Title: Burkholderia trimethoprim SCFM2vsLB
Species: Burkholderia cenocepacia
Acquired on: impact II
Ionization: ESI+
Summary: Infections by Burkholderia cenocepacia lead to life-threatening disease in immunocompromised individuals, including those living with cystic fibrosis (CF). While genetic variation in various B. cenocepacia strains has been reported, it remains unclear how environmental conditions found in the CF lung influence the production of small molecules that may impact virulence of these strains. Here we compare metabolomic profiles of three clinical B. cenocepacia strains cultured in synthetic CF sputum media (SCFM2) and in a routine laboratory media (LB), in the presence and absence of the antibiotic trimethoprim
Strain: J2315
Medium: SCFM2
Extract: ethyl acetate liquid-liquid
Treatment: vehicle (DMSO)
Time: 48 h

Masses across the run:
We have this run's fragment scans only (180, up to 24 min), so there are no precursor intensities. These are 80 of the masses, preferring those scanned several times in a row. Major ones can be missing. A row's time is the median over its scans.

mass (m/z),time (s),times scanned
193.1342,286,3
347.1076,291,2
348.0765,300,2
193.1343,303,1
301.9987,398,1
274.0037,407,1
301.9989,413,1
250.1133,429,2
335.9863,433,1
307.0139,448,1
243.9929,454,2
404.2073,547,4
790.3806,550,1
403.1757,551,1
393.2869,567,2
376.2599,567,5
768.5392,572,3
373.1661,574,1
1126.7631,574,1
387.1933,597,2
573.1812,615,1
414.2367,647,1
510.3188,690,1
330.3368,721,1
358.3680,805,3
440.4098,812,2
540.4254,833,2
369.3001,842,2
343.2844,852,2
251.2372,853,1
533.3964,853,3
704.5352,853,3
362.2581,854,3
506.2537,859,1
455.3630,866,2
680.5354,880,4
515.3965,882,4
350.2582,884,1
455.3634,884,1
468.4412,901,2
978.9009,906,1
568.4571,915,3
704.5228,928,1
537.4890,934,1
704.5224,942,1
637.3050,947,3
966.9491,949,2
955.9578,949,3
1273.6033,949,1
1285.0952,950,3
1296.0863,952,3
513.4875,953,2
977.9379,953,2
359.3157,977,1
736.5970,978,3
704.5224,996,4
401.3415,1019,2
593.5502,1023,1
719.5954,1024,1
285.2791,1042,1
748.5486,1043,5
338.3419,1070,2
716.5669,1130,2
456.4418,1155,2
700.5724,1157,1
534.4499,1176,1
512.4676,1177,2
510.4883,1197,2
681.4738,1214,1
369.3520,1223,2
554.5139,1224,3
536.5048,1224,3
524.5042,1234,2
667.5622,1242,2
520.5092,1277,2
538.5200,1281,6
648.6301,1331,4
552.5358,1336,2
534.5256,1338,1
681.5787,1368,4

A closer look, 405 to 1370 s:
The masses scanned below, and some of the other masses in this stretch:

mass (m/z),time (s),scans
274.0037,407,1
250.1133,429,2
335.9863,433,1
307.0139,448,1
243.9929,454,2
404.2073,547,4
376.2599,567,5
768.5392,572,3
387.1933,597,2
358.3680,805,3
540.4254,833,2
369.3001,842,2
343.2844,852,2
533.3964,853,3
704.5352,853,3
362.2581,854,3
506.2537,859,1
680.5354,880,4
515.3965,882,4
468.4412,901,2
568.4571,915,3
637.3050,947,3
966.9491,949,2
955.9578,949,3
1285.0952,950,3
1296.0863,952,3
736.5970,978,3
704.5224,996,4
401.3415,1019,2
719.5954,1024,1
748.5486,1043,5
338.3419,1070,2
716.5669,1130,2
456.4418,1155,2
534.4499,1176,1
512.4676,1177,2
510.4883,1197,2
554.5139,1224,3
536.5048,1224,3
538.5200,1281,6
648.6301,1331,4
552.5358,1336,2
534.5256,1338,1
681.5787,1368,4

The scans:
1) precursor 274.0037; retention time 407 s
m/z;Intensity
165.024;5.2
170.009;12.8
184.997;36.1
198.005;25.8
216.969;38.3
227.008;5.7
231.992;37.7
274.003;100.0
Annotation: [M+H]+ of C10H11NO2S3, probably 7-hydroxy-5,8-bis(methylsulanyl)-4H-1,4-benzothiazin-3-one, CSc1cc(O)c(SC)c2c1NC(=O)CS2. Class: Benzothiazines.
Chance of each structure for C10H11NO2S3 [M+H]+: 7-hydroxy-5,8-bis(methylsulanyl)-4H-1,4-benzothiazin-3-one, CSc1cc(O)c(SC)c2c1NC(=O)CS2 (78%) | none of these (22%)
Peaks: 170.009 = C7H8NS2+ (loss of C3H4O2S) | 198.005 = C8H8NOS2+ (loss of C2H4OS) | 231.992 = C8H10NOS3+ (loss of C2H2O) | 274.003 = C10H12NO2S3+ (precursor)

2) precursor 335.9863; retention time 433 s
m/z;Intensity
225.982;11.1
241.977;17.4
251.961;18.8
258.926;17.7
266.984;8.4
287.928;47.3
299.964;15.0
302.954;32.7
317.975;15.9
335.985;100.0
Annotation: Reads as inorganic or metal-containing ion.

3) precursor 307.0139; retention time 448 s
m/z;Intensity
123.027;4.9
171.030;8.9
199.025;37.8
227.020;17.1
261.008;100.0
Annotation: Tentatively CSc1c(O)c(SC)c(SC)c(O)c1CC(=O)O (C11H14O4S3, [M+H]+).
Chance of each structure for C11H14O4S3 [M+H]+: CSc1c(O)c(SC)c(SC)c(O)c1CC(=O)O (55%) | none of these (45%)
Peaks: 123.027 = C7H7S+ (loss of C4H8O4S2) | 171.030 = C8H11S2+ (loss of C3H4O4S) | 199.025 = C9H11OS2+ (loss of C2H4O3S) | 227.020 = C10H11O2S2+ (loss of CH4O2S) | 261.008 = C10H13O2S3+ (loss of CH2O2)

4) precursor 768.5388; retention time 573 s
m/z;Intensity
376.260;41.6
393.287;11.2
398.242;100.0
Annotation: Best ion formula, uncertain: C42H70N7O6+. This ion alone may not settle the call.

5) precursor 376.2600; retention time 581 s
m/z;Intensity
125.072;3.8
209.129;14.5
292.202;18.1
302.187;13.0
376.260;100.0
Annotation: [M+H]+ of C21H33N3O3, probably CC(C)(C)C(=O)Nc1cc(NC(=O)C(C)(C)C)cc(NC(=O)C(C)(C)C)c1. Class: Benzene and substituted derivatives.
Chance of each structure for C21H33N3O3 [M+H]+: CC(C)(C)C(=O)Nc1cc(NC(=O)C(C)(C)C)cc(NC(=O)C(C)(C)C)c1 (72%) | none of these (28%)
Peaks: 125.072 = C6H9N2O+ | 209.129 = C11H17N2O2+ (loss of C10H17NO) | 292.202 = C16H26N3O2+ (loss of C5H8O) | 302.187 = C17H24N3O2+ (loss of C4H10O) | 376.260 = C21H34N3O3+ (precursor)

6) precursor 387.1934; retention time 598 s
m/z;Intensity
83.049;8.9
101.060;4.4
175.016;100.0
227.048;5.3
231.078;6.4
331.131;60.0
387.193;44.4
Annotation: Best ion formula, uncertain: C21H27N2O5+.
Peaks: 83.049 = C5H7O+ | 101.060 = C5H9O2+ | 227.048 = C12H7N2O3+ (loss of C9H20O2) | 231.078 = C12H11N2O3+ (loss of C9H16O2) | 331.131 = C17H19N2O5+ (loss of C4H8) | 387.193 = C21H27N2O5+ (precursor)

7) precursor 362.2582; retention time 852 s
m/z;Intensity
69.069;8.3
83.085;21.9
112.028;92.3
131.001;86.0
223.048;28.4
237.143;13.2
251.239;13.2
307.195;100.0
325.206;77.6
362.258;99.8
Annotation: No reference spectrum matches. Formula: undetermined. Small ions: 83.085 C6H11+, 69.069 C5H9+.

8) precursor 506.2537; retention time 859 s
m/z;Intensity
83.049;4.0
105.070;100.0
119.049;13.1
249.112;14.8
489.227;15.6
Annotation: Ion C30H36NO6+, likely [M+NH4]+ of C30H32O6; structure open.
Chance of each structure for C30H32O6 [M+NH4]+: Cc1ccc(C2OCC(C3OC(c4ccc(C)cc4)OC4COC(c5ccc(C)cc5)OC43)O2)cc1 (11%) | none of these (89%)
Peaks: 83.049 = C5H7O+ | 105.070 = C8H9+ | 119.049 = C8H7O+ | 249.112 = C14H17O4+ | 489.227 = C30H33O6+ (loss of NH3)

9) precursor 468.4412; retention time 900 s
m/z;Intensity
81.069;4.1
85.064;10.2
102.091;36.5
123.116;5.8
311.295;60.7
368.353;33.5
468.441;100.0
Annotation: [M+H]+ of C29H57NO3; probably CCCCCCCCCCCCCCCCCC(=O)OCCN1C(C)(C)CC(O)CC1(C)C or a near isomer.
Peaks: 81.069 = C6H9+ | 85.064 = C5H9O+ | 102.091 = C5H12NO+ | 123.116 = C9H15+ | 311.295 = C20H39O2+ (loss of C9H19NO) | 368.353 = C23H46NO2+ (loss of C6H12O) | 468.441 = C29H58NO3+ (precursor)

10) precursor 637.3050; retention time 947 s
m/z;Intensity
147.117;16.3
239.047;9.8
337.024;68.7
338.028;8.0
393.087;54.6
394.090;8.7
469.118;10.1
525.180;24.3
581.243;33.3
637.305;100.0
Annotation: Best ion formula, uncertain: C33H51O8P2+. Class: Organic phosphoric acids and derivatives.
Peaks: 147.117 = C11H15+ | 393.087 = C15H23O8P2+ | 469.118 = C21H27O8P2+ (loss of C12H24) | 525.180 = C25H35O8P2+ (loss of C8H16) | 581.243 = C29H43O8P2+ (loss of C4H8) | 637.305 = C33H51O8P2+ (precursor)

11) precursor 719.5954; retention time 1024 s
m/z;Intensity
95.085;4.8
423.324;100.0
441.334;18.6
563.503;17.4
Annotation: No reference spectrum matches. Ranked ion formulas (unconfirmed): C48H79O4+, score 0.31.

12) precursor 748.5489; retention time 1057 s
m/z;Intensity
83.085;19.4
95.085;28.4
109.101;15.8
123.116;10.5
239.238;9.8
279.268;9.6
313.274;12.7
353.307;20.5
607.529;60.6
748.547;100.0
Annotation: Best ion formula, uncertain: C40H79NO9P+.
Peaks: 83.085 = C6H11+ | 95.085 = C7H11+ | 109.101 = C8H13+ | 123.116 = C9H15+ | 239.238 = C16H31O+ | 279.268 = C19H35O+ | 313.274 = C19H37O3+ | 353.307 = C22H41O3+ | 607.529 = C38H71O5+ (loss of C2H8NO4P) | 748.547 = C40H79NO9P+ (precursor)

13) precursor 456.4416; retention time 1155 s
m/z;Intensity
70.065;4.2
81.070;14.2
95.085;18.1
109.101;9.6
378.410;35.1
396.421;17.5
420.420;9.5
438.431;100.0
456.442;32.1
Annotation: Likely the lipid Cer 28:0;O2 (C28H57NO3, [M+H]+).
Peaks: 70.065 = C4H8N+ | 81.070 = C6H9+ | 95.085 = C7H11+ | 109.101 = C8H13+ | 378.410 = C26H52N+ (loss of C2H6O3) | 396.421 = C26H54NO+ (loss of C2H4O2) | 420.420 = C28H54NO+ (loss of 2 H2O) | 438.431 = C28H56NO2+ (loss of H2O) | 456.442 = C28H58NO3+ (precursor)

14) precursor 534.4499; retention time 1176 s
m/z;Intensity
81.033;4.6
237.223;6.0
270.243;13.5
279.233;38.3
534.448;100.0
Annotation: Best ion formula, uncertain: C31H61NNaO4+. This ion alone may not settle the call.
Peaks: 81.033 = C5H5O+ | 237.223 = C16H29O+ | 270.243 = C16H32NO2+ | 534.448 = C31H61NNaO4+ (precursor)

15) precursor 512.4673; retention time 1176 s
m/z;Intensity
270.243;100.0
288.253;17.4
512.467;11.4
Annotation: Best ion formula, uncertain: C31H62NO4+.
Peaks: 270.243 = C16H32NO2+ | 288.253 = C16H34NO3+ | 512.467 = C31H62NO4+ (precursor)

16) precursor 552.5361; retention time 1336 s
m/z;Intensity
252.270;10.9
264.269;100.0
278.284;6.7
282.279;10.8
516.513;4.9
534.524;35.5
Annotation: Lipid: Cer 18:1;O2/17:0 (C35H69NO3, [M+H]+). Double-bond positions are not determined.
Peaks: 252.270 = C17H34N+ | 264.269 = C18H34N+ | 278.284 = C19H36N+ | 282.279 = C18H36NO+ | 516.513 = C35H66NO+ (loss of 2 H2O) | 534.524 = C35H68NO2+ (loss of H2O)

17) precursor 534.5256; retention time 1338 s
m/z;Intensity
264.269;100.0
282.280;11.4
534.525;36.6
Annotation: Elutes with scan 16, and together they fit one molecule, C35H69NO3, as [M+H]+ there and [M+H-H2O]+ here. Tentatively the lipid Cer 35:1;O2 (C35H69NO3, [M+H-H2O]+).
Peaks: 264.269 = C18H34N+ | 282.280 = C18H36NO+ | 534.525 = C35H68NO2+ (precursor)

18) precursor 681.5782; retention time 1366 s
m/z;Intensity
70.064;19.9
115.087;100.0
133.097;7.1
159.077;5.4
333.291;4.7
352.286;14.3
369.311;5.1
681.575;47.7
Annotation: [M+H]+ of C40H76N2O6; a weak lead is CCCCCCCCCCCCCC(CC(=O)NC(CCCN)C(=O)O)OC(=O)CC(O)CCCCCCCC1CC1CCCCCC or something close to it.
Peaks: 70.064 = C4H8N+ | 115.087 = C5H11N2O+ | 133.097 = C5H13N2O2+ | 159.077 = C6H11N2O3+ | 333.291 = C21H37N2O+ | 352.286 = C21H38NO3+ | 369.311 = C21H41N2O3+ | 681.575 = C40H77N2O6+ (precursor)

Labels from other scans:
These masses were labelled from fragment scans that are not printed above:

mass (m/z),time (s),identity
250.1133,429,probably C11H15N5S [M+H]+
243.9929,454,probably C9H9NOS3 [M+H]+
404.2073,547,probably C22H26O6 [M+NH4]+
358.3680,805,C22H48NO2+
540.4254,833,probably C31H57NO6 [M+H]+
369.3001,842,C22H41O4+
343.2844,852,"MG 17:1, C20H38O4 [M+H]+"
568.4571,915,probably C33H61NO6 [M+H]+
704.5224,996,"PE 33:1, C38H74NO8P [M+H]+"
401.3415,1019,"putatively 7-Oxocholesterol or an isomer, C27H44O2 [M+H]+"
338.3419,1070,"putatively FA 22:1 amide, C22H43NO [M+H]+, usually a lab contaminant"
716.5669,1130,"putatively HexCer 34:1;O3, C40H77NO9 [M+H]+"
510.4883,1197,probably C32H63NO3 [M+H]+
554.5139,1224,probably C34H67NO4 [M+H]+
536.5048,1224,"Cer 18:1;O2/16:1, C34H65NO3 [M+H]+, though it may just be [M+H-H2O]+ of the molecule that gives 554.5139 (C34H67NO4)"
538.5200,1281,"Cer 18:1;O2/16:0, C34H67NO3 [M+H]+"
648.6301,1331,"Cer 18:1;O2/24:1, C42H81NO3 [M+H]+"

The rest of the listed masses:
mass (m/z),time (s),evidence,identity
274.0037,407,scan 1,"likely 7-hydroxy-5,8-bis(methylsulanyl)-4H-1,4-benzothiazin-3-one, C10H11NO2S3 [M+H]+"
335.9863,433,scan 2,probably an inorganic or metal-containing ion
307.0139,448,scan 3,"tentatively CSc1c(O)c(SC)c(SC)c(O)c1CC(=O)O, C11H14O4S3 [M+H]+"
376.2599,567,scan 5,"likely CC(C)(C)C(=O)Nc1cc(NC(=O)C(C)(C)C)cc(NC(=O)C(C)(C)C)c1, C21H33N3O3 [M+H]+, usually a lab contaminant"
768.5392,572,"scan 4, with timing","probably [2M+NH4]+ of the molecule that gives 376.2599 (C21H33N3O3), usually a lab contaminant"
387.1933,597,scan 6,tentatively C21H27N2O5+
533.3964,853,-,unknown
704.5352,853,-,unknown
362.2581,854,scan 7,unknown
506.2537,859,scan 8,probably C30H32O6 [M+NH4]+
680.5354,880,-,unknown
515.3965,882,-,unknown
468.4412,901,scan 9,"likely CCCCCCCCCCCCCCCCCC(=O)OCCN1C(C)(C)CC(O)CC1(C)C or an isomer, C29H57NO3 [M+H]+, usually a lab contaminant"
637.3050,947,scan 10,tentatively C33H51O8P2+
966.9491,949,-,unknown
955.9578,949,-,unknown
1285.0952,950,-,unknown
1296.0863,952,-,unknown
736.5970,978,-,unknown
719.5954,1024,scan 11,unknown
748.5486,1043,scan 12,tentatively C40H79NO9P+
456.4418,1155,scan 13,"likely Cer 28:0;O2, C28H57NO3 [M+H]+"
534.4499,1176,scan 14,tentatively C31H61NNaO4+
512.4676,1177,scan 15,tentatively C31H62NO4+
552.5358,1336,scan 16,"Cer 18:1;O2/17:0, C35H69NO3 [M+H]+"
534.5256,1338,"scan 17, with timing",probably [M+H-H2O]+ of the molecule that gives 552.5358 (Cer 18:1;O2/17:0)
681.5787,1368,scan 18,"tentatively CCCCCCCCCCCCCC(CC(=O)NC(CCCN)C(=O)O)OC(=O)CC(O)CCCCCCCC1CC1CCCCCC or an isomer, C40H76N2O6 [M+H]+"

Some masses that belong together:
- At 567 s, 2 masses probably come from one molecule, likely CC(C)(C)C(=O)Nc1cc(NC(=O)C(C)(C)C)cc(NC(=O)C(C)(C)C)c1 (C21H33N3O3), usually a lab contaminant: 376.2599 [M+H]+ and 768.5392 [2M+NH4]+.
- At 1336 s, 2 masses probably come from one molecule, Cer 18:1;O2/17:0 (C35H69NO3): 552.5358 [M+H]+ and 534.5256 [M+H-H2O]+.